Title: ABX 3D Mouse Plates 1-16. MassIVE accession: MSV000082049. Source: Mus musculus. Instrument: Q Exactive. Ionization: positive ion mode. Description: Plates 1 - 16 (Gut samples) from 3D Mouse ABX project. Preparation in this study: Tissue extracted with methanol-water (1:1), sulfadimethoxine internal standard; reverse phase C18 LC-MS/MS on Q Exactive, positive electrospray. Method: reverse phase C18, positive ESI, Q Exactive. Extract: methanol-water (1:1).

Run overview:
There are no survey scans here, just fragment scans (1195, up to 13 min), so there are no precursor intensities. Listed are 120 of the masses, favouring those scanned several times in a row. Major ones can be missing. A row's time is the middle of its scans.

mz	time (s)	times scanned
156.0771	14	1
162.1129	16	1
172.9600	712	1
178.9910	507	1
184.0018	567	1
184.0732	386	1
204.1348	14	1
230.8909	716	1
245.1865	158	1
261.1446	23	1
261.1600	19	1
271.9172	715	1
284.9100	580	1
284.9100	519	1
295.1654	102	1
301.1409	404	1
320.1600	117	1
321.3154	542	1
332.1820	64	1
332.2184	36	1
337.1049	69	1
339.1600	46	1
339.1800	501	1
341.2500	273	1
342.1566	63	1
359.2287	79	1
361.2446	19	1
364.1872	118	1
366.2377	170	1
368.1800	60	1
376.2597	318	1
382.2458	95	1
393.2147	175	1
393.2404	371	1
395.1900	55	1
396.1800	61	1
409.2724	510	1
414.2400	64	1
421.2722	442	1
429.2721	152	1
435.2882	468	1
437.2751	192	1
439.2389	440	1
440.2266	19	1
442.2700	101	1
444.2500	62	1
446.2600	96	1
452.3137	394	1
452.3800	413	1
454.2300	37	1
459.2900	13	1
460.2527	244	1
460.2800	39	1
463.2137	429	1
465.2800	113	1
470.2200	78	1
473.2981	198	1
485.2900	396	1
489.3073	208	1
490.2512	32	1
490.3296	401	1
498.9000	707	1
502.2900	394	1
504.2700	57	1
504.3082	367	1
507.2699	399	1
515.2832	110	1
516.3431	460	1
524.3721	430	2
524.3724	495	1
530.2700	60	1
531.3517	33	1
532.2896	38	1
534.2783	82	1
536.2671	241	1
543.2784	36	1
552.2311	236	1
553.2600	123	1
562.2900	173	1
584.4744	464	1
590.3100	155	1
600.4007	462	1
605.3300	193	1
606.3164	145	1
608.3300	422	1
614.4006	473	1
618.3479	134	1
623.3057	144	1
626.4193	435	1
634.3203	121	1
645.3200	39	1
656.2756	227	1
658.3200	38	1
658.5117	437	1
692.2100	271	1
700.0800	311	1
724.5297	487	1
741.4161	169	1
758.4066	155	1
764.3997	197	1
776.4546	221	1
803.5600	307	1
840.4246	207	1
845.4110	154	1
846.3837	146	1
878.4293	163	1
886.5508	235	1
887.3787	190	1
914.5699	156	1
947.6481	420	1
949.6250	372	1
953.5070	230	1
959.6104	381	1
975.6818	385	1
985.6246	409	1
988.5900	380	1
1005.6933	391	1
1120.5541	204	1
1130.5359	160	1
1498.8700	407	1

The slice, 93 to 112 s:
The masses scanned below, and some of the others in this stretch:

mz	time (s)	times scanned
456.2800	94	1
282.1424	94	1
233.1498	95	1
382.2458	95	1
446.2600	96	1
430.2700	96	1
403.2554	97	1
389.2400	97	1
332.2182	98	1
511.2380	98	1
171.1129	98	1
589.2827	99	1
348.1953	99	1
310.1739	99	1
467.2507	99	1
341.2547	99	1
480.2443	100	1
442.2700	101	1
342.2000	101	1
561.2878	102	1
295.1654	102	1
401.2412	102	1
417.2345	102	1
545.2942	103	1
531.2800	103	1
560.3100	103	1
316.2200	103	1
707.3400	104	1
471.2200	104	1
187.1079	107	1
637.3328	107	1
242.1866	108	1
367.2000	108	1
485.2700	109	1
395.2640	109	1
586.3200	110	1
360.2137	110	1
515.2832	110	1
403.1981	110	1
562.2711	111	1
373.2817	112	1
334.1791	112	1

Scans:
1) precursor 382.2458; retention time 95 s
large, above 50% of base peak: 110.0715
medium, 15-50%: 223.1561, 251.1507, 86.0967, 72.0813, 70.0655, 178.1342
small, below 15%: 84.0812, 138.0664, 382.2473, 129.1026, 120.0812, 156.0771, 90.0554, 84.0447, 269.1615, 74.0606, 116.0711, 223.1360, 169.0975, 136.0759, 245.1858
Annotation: Tentatively CCC(C)C(NC(=O)C(Cc1cnc[nH]1)NC(=O)C(N)CC(C)C)C(=O)O or a related isomer (C18H31N5O4, [M+H]+). Class: Polypeptides.
Peak assignments:
m/z 70.0655 C4H8N+
m/z 72.0813 C4H10N+
m/z 84.0812 C5H10N+
m/z 86.0967 C5H12N+
m/z 90.0554 C3H8NO2+
m/z 110.0715 C5H8N3+
m/z 120.0812 C8H10N+
m/z 138.0664 C6H8N3O+
m/z 156.0771 C6H10N3O2+
m/z 178.1342 C10H16N3+
m/z 223.1561 C11H19N4O+
m/z 251.1507 C12H19N4O2+
m/z 382.2473 C18H32N5O4+ precursor

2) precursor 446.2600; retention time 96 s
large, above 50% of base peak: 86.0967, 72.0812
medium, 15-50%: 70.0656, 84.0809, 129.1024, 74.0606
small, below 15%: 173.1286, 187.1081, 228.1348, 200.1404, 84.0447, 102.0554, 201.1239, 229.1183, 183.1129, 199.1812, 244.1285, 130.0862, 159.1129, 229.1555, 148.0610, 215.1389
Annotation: Ion C19H36N5O7+, likely [M+H]+ of C19H35N5O7; structure open. This scan alone may not settle the call.
Peak assignments:
m/z 70.0656 C4H8N+
m/z 72.0812 C4H10N+
m/z 74.0606 C3H8NO+
m/z 84.0447 C4H6NO+
m/z 84.0809 C5H10N+
m/z 86.0967 C5H12N+
m/z 102.0554 C4H8NO2+
m/z 130.0862 C6H12NO2+
m/z 148.0610 C5H10NO4+
m/z 159.1129 C7H15N2O2+
m/z 173.1286 C8H17N2O2+
m/z 183.1129 C9H15N2O2+
m/z 187.1081 C8H15N2O3+
m/z 199.1812 C11H23N2O+
m/z 200.1404 C9H18N3O2+
m/z 201.1239 C9H17N2O3+
m/z 215.1389 C10H19N2O3+
m/z 228.1348 C10H18N3O3+
m/z 229.1183 C10H17N2O4+
m/z 229.1555 C11H21N2O3+
Candidates for C19H35N5O7 [M+H]+, with the chance of each:
0.08 CC(C)CC(NC(=O)C(CO)NC(=O)C(CCC(N)=O)NC(=O)C(N)C(C)C)C(=O)O (in silico)
0.04 CCC(C)C(NC(=O)C(CO)NC(=O)C(CCC(N)=O)NC(=O)C(N)C(C)C)C(=O)O (in silico)
0.88 not listed

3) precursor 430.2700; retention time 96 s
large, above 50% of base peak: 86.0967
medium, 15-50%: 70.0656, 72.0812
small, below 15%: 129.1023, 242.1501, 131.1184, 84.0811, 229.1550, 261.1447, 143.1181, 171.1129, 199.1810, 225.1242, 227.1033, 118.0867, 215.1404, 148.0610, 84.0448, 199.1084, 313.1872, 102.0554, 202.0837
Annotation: Tentative formulas, best first: C24H36N3O4+ 0.58. If right, neutral C24H35N3O4, [M+H]+. If C24H36N3O4+: assigned ions: 242.1501 C11H20N3O3+, 229.1550 C11H21N2O3+, 227.1033 C10H15N2O4+, 225.1242 C11H17N2O3+, 215.1404 C10H19N2O3+, 199.1810 C11H23N2O+, 199.1084 C9H15N2O3+, 171.1129 C8H15N2O2+, 148.0610 C5H10NO4+, 143.1181 C7H15N2O+, 131.1184 C6H15N2O+, 118.0867 C5H12NO2+, 86.0967 C5H12N+, 84.0811 C5H10N+, 84.0448 C4H6NO+, 72.0812 C4H10N+, 70.0656 C4H8N+.

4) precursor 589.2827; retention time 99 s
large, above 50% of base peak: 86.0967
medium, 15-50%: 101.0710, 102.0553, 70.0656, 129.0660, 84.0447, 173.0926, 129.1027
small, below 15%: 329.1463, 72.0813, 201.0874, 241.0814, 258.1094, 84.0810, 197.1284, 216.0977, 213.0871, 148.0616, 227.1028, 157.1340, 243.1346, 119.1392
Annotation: Ion C24H41N6O11+, likely [M+H]+ of C24H40N6O11; structure open.
Peak assignments:
m/z 70.0656 C4H8N+
m/z 72.0813 C4H10N+
m/z 84.0447 C4H6NO+
m/z 84.0810 C5H10N+
m/z 86.0967 C5H12N+
m/z 101.0710 C4H9N2O+
m/z 102.0553 C4H8NO2+
m/z 129.0660 C5H9N2O2+
m/z 157.1340 C8H17N2O+
m/z 173.0926 C7H13N2O3+
m/z 197.1284 C10H17N2O2+
m/z 201.0874 C8H13N2O4+
m/z 213.0871 C9H13N2O4+
m/z 216.0977 C8H14N3O4+
m/z 227.1028 C10H15N2O4+
m/z 243.1346 C11H19N2O4+
m/z 258.1094 C10H16N3O5+

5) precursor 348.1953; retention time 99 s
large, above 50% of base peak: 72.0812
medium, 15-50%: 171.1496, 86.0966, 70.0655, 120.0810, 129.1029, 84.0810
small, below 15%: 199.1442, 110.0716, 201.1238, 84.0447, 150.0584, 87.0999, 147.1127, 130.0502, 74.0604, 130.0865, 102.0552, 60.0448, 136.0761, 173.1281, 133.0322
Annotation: Tentatively Val-Val-Met, CSCCC(NC(=O)C(NC(=O)C(N)C(C)C)C(C)C)C(=O)O or a related isomer (C15H29N3O4S, [M+H]+).
Peak assignments:
m/z 70.0655 C4H8N+
m/z 72.0812 C4H10N+
m/z 74.0604 C3H8NO+
m/z 84.0447 C4H6NO+
m/z 84.0810 C5H10N+
m/z 86.0966 C5H12N+
m/z 110.0716 C5H8N3+
m/z 120.0810 C8H10N+
m/z 130.0502 C5H8NO3+
m/z 130.0865 C6H12NO2+
m/z 147.1127 C6H15N2O2+
m/z 150.0584 C5H12NO2S+
m/z 171.1496 C9H19N2O+
m/z 199.1442 C10H19N2O2+
m/z 201.1238 C9H17N2O3+

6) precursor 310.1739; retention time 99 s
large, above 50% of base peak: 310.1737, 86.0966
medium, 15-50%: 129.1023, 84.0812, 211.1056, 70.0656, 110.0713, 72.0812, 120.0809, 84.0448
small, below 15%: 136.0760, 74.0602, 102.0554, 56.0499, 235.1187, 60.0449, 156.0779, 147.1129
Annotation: Ion formula probably C13H25N3NaO4+.
Peak assignments:
m/z 56.0499 C3H6N+
m/z 60.0449 C2H6NO+
m/z 70.0656 C4H8N+
m/z 72.0812 C4H10N+
m/z 74.0602 C3H8NO+
m/z 84.0448 C4H6NO+
m/z 84.0812 C5H10N+
m/z 86.0966 C5H12N+
m/z 102.0554 C4H8NO2+
m/z 110.0713 C5H8N3+
m/z 120.0809 C8H10N+
m/z 136.0760 C8H10NO+
m/z 147.1129 C6H15N2O2+
m/z 211.1056 C8H16N2NaO3+
m/z 310.1737 C13H25N3NaO4+ precursor

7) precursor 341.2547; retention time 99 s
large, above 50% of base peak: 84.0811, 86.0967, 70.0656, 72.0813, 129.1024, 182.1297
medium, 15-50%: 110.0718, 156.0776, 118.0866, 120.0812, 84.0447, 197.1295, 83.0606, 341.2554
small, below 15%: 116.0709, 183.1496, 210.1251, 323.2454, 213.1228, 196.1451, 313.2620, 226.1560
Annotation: Ion formula probably C17H33N4O3+.
Peak assignments:
m/z 70.0656 C4H8N+
m/z 72.0813 C4H10N+
m/z 83.0606 C4H7N2+
m/z 84.0447 C4H6NO+
m/z 84.0811 C5H10N+
m/z 86.0967 C5H12N+
m/z 110.0718 C5H8N3+
m/z 116.0709 C5H10NO2+
m/z 118.0866 C5H12NO2+
m/z 120.0812 C8H10N+
m/z 156.0776 C6H10N3O2+
m/z 182.1297 C9H16N3O+
m/z 183.1496 C10H19N2O+
m/z 196.1451 C10H18N3O+
m/z 197.1295 C10H17N2O2+
m/z 210.1251 C10H16N3O2+
m/z 226.1560 C11H20N3O2+
m/z 323.2454 C17H31N4O2+
m/z 341.2554 C17H33N4O3+ precursor

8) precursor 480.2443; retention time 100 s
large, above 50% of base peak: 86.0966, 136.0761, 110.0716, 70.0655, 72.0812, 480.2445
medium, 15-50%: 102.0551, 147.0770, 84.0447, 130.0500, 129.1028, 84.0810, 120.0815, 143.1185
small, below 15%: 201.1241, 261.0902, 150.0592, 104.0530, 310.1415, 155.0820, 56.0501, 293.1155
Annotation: Fragments with one fitting formula: 155.0820 C7H11N2O2+, 147.0770 C5H11N2O3+, 143.1185 C7H15N2O+, 136.0761 C8H10NO+, 130.0500 C5H8NO3+, 120.0815 C8H10N+, 110.0716 C5H8N3+, 102.0551 C4H8NO2+, 86.0966 C5H12N+, 84.0810 C5H10N+, 84.0447 C4H6NO+, 72.0812 C4H10N+, 70.0655 C4H8N+, 56.0501 C3H6N+. Commonly read as 136.0761 (tyrosine immonium), 120.0815 (phenylalanine immonium), 110.0716 (histidine immonium), though other structures fit.

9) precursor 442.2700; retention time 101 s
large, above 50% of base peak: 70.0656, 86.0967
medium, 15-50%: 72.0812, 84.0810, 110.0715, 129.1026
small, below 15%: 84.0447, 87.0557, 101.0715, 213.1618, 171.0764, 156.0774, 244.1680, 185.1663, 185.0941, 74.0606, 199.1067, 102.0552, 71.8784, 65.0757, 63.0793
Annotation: Fragments with one fitting formula: 171.0764 C7H11N2O3+, 156.0774 C6H10N3O2+, 110.0715 C5H8N3+, 101.0715 C4H9N2O+, 87.0557 C3H7N2O+, 86.0967 C5H12N+, 84.0810 C5H10N+, 84.0447 C4H6NO+, 72.0812 C4H10N+, 70.0656 C4H8N+. Commonly read as 110.0715 (histidine immonium), 86.0967 (leucine or isoleucine immonium), 84.0810 (lysine or pipecolate immonium), though other structures fit. Tentative formulas, best first: C25H36N3O4+ 0.27.

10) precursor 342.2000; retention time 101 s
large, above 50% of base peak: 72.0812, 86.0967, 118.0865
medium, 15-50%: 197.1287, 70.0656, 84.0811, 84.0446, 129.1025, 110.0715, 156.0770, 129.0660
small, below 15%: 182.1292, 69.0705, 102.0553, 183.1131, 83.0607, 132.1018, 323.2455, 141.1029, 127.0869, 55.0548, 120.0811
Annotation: Ion formula probably C14H29N3NaO5+. This ion alone may not settle the call.
Peak assignments:
m/z 70.0656 C4H8N+
m/z 72.0812 C4H10N+
m/z 84.0446 C4H6NO+
m/z 84.0811 C5H10N+
m/z 86.0967 C5H12N+
m/z 110.0715 C5H8N3+
m/z 118.0865 C5H12NO2+
m/z 129.0660 C5H9N2O2+
m/z 156.0770 C6H10N3O2+
m/z 182.1292 C9H16N3O+
m/z 197.1287 C10H17N2O2+

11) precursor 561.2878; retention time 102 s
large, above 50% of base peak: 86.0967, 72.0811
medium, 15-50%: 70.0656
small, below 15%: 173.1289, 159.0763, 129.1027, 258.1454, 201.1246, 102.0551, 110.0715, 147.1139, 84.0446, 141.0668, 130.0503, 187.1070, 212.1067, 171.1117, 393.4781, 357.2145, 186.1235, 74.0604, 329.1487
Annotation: Ion formula probably C23H41N6O10+. This ion alone may not settle the call.
Peak assignments:
m/z 70.0656 C4H8N+
m/z 72.0811 C4H10N+
m/z 74.0604 C3H8NO+
m/z 84.0446 C4H6NO+
m/z 86.0967 C5H12N+
m/z 102.0551 C4H8NO2+
m/z 110.0715 C5H8N3+
m/z 130.0503 C5H8NO3+
m/z 141.0668 C6H9N2O2+
m/z 147.1139 C6H15N2O2+
m/z 159.0763 C6H11N2O3+
m/z 173.1289 C8H17N2O2+
m/z 186.1235 C8H16N3O2+
m/z 201.1246 C9H17N2O3+
m/z 212.1067 C14H14NO+
m/z 258.1454 C11H20N3O4+
m/z 357.2145 C16H29N4O5+

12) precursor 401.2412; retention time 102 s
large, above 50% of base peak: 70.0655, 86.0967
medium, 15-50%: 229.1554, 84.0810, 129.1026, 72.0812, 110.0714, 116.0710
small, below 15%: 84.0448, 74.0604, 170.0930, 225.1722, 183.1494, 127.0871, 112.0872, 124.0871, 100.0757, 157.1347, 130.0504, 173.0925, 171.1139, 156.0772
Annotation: Ion C18H33N4O6+, likely [M+H]+ of C18H32N4O6; structure open.
Peak assignments:
m/z 70.0655 C4H8N+
m/z 72.0812 C4H10N+
m/z 74.0604 C3H8NO+
m/z 84.0448 C4H6NO+
m/z 84.0810 C5H10N+
m/z 86.0967 C5H12N+
m/z 100.0757 C5H10NO+
m/z 110.0714 C5H8N3+
m/z 112.0872 C5H10N3+
m/z 116.0710 C5H10NO2+
m/z 124.0871 C6H10N3+
m/z 127.0871 C6H11N2O+
m/z 130.0504 C5H8NO3+
m/z 157.1347 C8H17N2O+
m/z 170.0930 C7H12N3O2+
m/z 173.0925 C7H13N2O3+
m/z 183.1494 C10H19N2O+
m/z 225.1722 C11H21N4O+
m/z 229.1554 C11H21N2O3+

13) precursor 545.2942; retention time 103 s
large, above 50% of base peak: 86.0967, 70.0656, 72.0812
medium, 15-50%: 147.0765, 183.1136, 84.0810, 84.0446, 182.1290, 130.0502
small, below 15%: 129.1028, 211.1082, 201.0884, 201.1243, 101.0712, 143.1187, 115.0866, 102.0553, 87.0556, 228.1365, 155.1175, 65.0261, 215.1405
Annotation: Ion formula probably C23H41N6O9+. Class: Polypeptides. This scan alone may not settle the call.
Peak assignments:
m/z 70.0656 C4H8N+
m/z 72.0812 C4H10N+
m/z 84.0446 C4H6NO+
m/z 84.0810 C5H10N+
m/z 86.0967 C5H12N+
m/z 87.0556 C3H7N2O+
m/z 101.0712 C4H9N2O+
m/z 102.0553 C4H8NO2+
m/z 115.0866 C5H11N2O+
m/z 130.0502 C5H8NO3+
m/z 143.1187 C7H15N2O+
m/z 147.0765 C5H11N2O3+
m/z 155.1175 C8H15N2O+
m/z 182.1290 C9H16N3O+
m/z 183.1136 C9H15N2O2+
m/z 201.1243 C9H17N2O3+
m/z 211.1082 C10H15N2O3+
m/z 215.1405 C10H19N2O3+

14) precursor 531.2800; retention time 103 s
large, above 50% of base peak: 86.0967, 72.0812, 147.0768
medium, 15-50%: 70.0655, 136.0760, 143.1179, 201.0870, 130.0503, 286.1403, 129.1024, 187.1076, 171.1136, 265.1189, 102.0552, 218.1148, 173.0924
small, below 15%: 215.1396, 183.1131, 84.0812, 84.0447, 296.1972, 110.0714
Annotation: Fragments with one fitting formula: 173.0924 C7H13N2O3+, 171.1136 C8H15N2O2+, 147.0768 C5H11N2O3+, 136.0760 C8H10NO+, 130.0503 C5H8NO3+, 110.0714 C5H8N3+, 102.0552 C4H8NO2+, 86.0967 C5H12N+, 84.0812 C5H10N+, 84.0447 C4H6NO+, 72.0812 C4H10N+, 70.0655 C4H8N+. Commonly read as 136.0760 (tyrosine immonium), 86.0967 (leucine or isoleucine immonium), 70.0655 (proline immonium), though other structures fit.

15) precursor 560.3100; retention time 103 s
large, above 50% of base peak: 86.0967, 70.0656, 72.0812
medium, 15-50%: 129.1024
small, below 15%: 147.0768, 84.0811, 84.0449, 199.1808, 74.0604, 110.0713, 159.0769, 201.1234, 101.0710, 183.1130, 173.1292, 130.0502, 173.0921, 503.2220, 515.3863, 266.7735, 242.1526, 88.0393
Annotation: Fragments with one fitting formula: 173.1292 C8H17N2O2+, 173.0921 C7H13N2O3+, 159.0769 C6H11N2O3+, 147.0768 C5H11N2O3+, 130.0502 C5H8NO3+, 110.0713 C5H8N3+, 101.0710 C4H9N2O+, 88.0393 C3H6NO2+, 86.0967 C5H12N+, 84.0811 C5H10N+, 84.0449 C4H6NO+, 74.0604 C3H8NO+, 72.0812 C4H10N+, 70.0656 C4H8N+. Commonly read as 86.0967 (leucine or isoleucine immonium), 70.0656 (proline immonium), though other structures fit.

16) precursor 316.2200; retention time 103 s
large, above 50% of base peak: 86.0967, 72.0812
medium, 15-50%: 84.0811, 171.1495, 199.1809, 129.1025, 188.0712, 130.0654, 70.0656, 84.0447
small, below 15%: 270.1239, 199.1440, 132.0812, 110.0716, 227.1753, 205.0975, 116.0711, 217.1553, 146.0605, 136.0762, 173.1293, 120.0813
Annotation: Fragments with one fitting formula: 116.0711 C5H10NO2+, 110.0716 C5H8N3+, 86.0967 C5H12N+, 84.0811 C5H10N+, 84.0447 C4H6NO+, 72.0812 C4H10N+, 70.0656 C4H8N+. Commonly read as 86.0967 (leucine or isoleucine immonium), 84.0811 (lysine or pipecolate immonium), 84.0447 (glutamate or glutamine fragment), though other structures fit.

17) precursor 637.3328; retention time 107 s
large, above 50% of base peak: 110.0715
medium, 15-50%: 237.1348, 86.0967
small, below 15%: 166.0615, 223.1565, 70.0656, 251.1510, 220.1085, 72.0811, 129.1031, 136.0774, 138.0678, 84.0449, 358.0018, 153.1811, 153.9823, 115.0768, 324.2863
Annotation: Fragments with one fitting formula: 110.0715 C5H8N3+, 86.0967 C5H12N+, 84.0449 C4H6NO+, 72.0811 C4H10N+, 70.0656 C4H8N+. Commonly read as 110.0715 (histidine immonium), 86.0967 (leucine or isoleucine immonium), though other structures fit.

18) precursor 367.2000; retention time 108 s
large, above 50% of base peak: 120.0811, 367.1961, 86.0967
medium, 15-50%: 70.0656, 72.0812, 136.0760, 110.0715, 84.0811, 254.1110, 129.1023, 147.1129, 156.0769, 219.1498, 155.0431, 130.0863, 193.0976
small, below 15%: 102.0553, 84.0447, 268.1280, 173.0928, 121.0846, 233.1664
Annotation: Fragments with one fitting formula: 173.0928 C7H13N2O3+, 156.0769 C6H10N3O2+, 147.1129 C6H15N2O2+, 136.0760 C8H10NO+, 130.0863 C6H12NO2+, 120.0811 C8H10N+, 110.0715 C5H8N3+, 102.0553 C4H8NO2+, 86.0967 C5H12N+, 84.0811 C5H10N+, 84.0447 C4H6NO+, 72.0812 C4H10N+, 70.0656 C4H8N+. Commonly read as 136.0760 (tyrosine immonium), 120.0811 (phenylalanine immonium), 110.0715 (histidine immonium), though other structures fit.

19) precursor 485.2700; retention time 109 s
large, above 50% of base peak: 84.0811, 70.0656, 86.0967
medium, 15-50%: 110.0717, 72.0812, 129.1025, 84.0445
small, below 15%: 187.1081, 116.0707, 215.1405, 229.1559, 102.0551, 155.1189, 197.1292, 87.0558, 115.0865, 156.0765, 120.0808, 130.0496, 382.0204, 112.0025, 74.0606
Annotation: Fragments with one fitting formula: 156.0765 C6H10N3O2+, 155.1189 C8H15N2O+, 130.0496 C5H8NO3+, 120.0808 C8H10N+, 116.0707 C5H10NO2+, 115.0865 C5H11N2O+, 110.0717 C5H8N3+, 102.0551 C4H8NO2+, 87.0558 C3H7N2O+, 86.0967 C5H12N+, 84.0811 C5H10N+, 84.0445 C4H6NO+, 72.0812 C4H10N+, 70.0656 C4H8N+. Commonly read as 110.0717 (histidine immonium), 86.0967 (leucine or isoleucine immonium), 84.0811 (lysine or pipecolate immonium), though other structures fit.

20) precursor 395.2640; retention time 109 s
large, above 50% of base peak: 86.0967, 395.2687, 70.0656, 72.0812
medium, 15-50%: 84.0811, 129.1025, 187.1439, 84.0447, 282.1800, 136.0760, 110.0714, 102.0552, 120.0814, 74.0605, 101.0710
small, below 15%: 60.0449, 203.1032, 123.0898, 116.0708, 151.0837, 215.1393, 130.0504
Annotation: Fragments with one fitting formula: 136.0760 C8H10NO+, 130.0504 C5H8NO3+, 120.0814 C8H10N+, 116.0708 C5H10NO2+, 110.0714 C5H8N3+, 102.0552 C4H8NO2+, 101.0710 C4H9N2O+, 86.0967 C5H12N+, 84.0811 C5H10N+, 84.0447 C4H6NO+, 74.0605 C3H8NO+, 72.0812 C4H10N+, 70.0656 C4H8N+, 60.0449 C2H6NO+. Commonly read as 136.0760 (tyrosine immonium), 120.0814 (phenylalanine immonium), 110.0714 (histidine immonium), though other structures fit.

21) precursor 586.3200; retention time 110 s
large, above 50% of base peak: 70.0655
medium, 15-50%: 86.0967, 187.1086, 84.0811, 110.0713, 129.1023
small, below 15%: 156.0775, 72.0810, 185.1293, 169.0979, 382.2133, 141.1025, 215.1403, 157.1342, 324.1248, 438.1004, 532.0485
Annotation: Ion C25H44N7O9+, likely [M+H]+ of C25H43N7O9; structure open. Class: Polypeptides. This scan alone may not settle the call.
Peak assignments:
m/z 70.0655 C4H8N+
m/z 72.0810 C4H10N+
m/z 84.0811 C5H10N+
m/z 86.0967 C5H12N+
m/z 110.0713 C5H8N3+
m/z 141.1025 C7H13N2O+
m/z 156.0775 C6H10N3O2+
m/z 157.1342 C8H17N2O+
m/z 169.0979 C8H13N2O2+
m/z 185.1293 C9H17N2O2+
m/z 187.1086 C8H15N2O3+
m/z 215.1403 C10H19N2O3+
m/z 382.2133 C22H28N3O3+

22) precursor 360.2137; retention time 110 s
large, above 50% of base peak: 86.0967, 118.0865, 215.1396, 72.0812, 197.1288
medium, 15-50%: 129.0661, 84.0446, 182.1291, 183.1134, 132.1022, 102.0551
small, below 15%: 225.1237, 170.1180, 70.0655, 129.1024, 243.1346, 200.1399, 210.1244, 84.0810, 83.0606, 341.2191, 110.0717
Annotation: Tentatively Glu-Ile-Val, CCC(C)C(NC(=O)C(N)CCC(=O)O)C(=O)NC(C(=O)O)C(C)C or a related isomer (C16H29N3O6, [M+H]+). Class: Polypeptides.
Peak assignments:
m/z 70.0655 C4H8N+
m/z 72.0812 C4H10N+
m/z 83.0606 C4H7N2+
m/z 84.0446 C4H6NO+
m/z 84.0810 C5H10N+
m/z 86.0967 C5H12N+
m/z 102.0551 C4H8NO2+
m/z 118.0865 C5H12NO2+
m/z 129.0661 C5H9N2O2+
m/z 132.1022 C6H14NO2+
m/z 170.1180 C9H16NO2+
m/z 182.1291 C9H16N3O+
m/z 183.1134 C9H15N2O2+
m/z 197.1288 C10H17N2O2+
m/z 200.1399 C9H18N3O2+
m/z 210.1244 C10H16N3O2+
m/z 215.1396 C10H19N2O3+
m/z 225.1237 C11H17N2O3+
m/z 243.1346 C11H19N2O4+
Candidates for C16H29N3O6 [M+H]+, with the chance of each:
0.34 Glu-Ile-Val, CCC(C)C(NC(=O)C(N)CCC(=O)O)C(=O)NC(C(=O)O)C(C)C
0.09 Glu-Leu-Val, CC(C)CC(NC(=O)C(N)CCC(=O)O)C(=O)NC(C(=O)O)C(C)C
0.57 not listed

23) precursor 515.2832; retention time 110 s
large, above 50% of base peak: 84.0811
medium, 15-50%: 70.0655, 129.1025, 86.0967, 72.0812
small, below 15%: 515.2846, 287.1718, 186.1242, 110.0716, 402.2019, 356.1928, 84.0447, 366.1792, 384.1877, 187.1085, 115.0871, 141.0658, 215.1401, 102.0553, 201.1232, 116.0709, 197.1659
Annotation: Fragments with one fitting formula: 115.0871 C5H11N2O+, 110.0716 C5H8N3+, 86.0967 C5H12N+, 84.0811 C5H10N+, 84.0447 C4H6NO+, 72.0812 C4H10N+, 70.0655 C4H8N+. Commonly read as 86.0967 (leucine or isoleucine immonium), 84.0811 (lysine or pipecolate immonium), 70.0655 (proline immonium), though other structures fit. Tentative formulas, best first: C22H39N6O8+ 0.15.

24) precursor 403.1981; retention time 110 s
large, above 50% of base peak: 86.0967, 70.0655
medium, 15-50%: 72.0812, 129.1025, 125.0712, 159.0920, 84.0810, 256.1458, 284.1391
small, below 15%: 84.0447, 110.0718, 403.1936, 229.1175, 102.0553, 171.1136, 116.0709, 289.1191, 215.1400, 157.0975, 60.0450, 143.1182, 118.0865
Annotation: Likely CC(O)C(NC(=O)C(Cc1c[nH]c2ccccc12)NC(=O)C1CCCN1)C(=O)O or a close isomer (C20H26N4O5, [M+H]+).
Peak assignments:
m/z 60.0450 C2H6NO+
m/z 70.0655 C4H8N+
m/z 72.0812 C4H10N+
m/z 84.0447 C4H6NO+
m/z 84.0810 C5H10N+
m/z 86.0967 C5H12N+
m/z 102.0553 C4H8NO2+
m/z 110.0718 C5H8N3+
m/z 116.0709 C5H10NO2+
m/z 118.0865 C5H12NO2+
m/z 125.0712 C6H9N2O+
m/z 143.1182 C7H15N2O+
m/z 157.0975 C7H13N2O2+
m/z 159.0920 C10H11N2+
m/z 171.1136 C8H15N2O2+
m/z 215.1400 C10H19N2O3+
m/z 256.1458 C15H18N3O+
m/z 284.1391 C16H18N3O2+
m/z 289.1191 C15H17N2O4+

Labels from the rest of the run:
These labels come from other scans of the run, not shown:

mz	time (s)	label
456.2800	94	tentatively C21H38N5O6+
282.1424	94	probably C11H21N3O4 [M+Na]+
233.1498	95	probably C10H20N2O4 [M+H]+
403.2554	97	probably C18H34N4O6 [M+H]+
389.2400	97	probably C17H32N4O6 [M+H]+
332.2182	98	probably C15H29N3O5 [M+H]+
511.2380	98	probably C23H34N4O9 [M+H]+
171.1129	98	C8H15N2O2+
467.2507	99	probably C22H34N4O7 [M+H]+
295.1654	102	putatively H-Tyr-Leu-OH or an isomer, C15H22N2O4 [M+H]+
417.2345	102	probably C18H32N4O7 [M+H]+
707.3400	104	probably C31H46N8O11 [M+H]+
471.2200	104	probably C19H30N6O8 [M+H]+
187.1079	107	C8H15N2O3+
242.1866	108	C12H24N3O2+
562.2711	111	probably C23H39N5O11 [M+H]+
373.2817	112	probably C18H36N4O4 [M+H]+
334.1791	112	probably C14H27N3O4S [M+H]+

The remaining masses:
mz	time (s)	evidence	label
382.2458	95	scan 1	tentatively CCC(C)C(NC(=O)C(Cc1cnc[nH]1)NC(=O)C(N)CC(C)C)C(=O)O or an isomer, C18H31N5O4 [M+H]+
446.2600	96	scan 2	probably C19H35N5O7 [M+H]+
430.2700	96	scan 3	unlabelled
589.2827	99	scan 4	probably C24H40N6O11 [M+H]+
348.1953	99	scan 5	tentatively Val-Val-Met or an isomer, C15H29N3O4S [M+H]+
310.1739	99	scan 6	tentatively C13H25N3NaO4+
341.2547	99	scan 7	tentatively C17H33N4O3+
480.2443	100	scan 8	unlabelled
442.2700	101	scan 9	unlabelled
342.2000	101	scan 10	tentatively C14H29N3NaO5+
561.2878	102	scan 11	tentatively C23H41N6O10+
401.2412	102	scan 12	probably C18H32N4O6 [M+H]+
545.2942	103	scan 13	tentatively C23H41N6O9+
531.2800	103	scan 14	unlabelled
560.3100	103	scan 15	unlabelled
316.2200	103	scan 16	unlabelled
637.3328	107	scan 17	unlabelled
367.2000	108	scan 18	unlabelled
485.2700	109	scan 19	unlabelled
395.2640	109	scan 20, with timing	probably [M+Na]+ of the molecule that gives 373.2817 (C18H36N4O4)
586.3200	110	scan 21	probably C25H43N7O9 [M+H]+
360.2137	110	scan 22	tentatively Glu-Ile-Val or an isomer, C16H29N3O6 [M+H]+
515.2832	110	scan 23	unlabelled
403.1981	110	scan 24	likely CC(O)C(NC(=O)C(Cc1c[nH]c2ccccc12)NC(=O)C1CCCN1)C(=O)O or an isomer, C20H26N4O5 [M+H]+

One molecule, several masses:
- At 112 s, 2 masses probably come from one molecule, C18H36N4O4: 373.2817 [M+H]+ and 395.2640 [M+Na]+.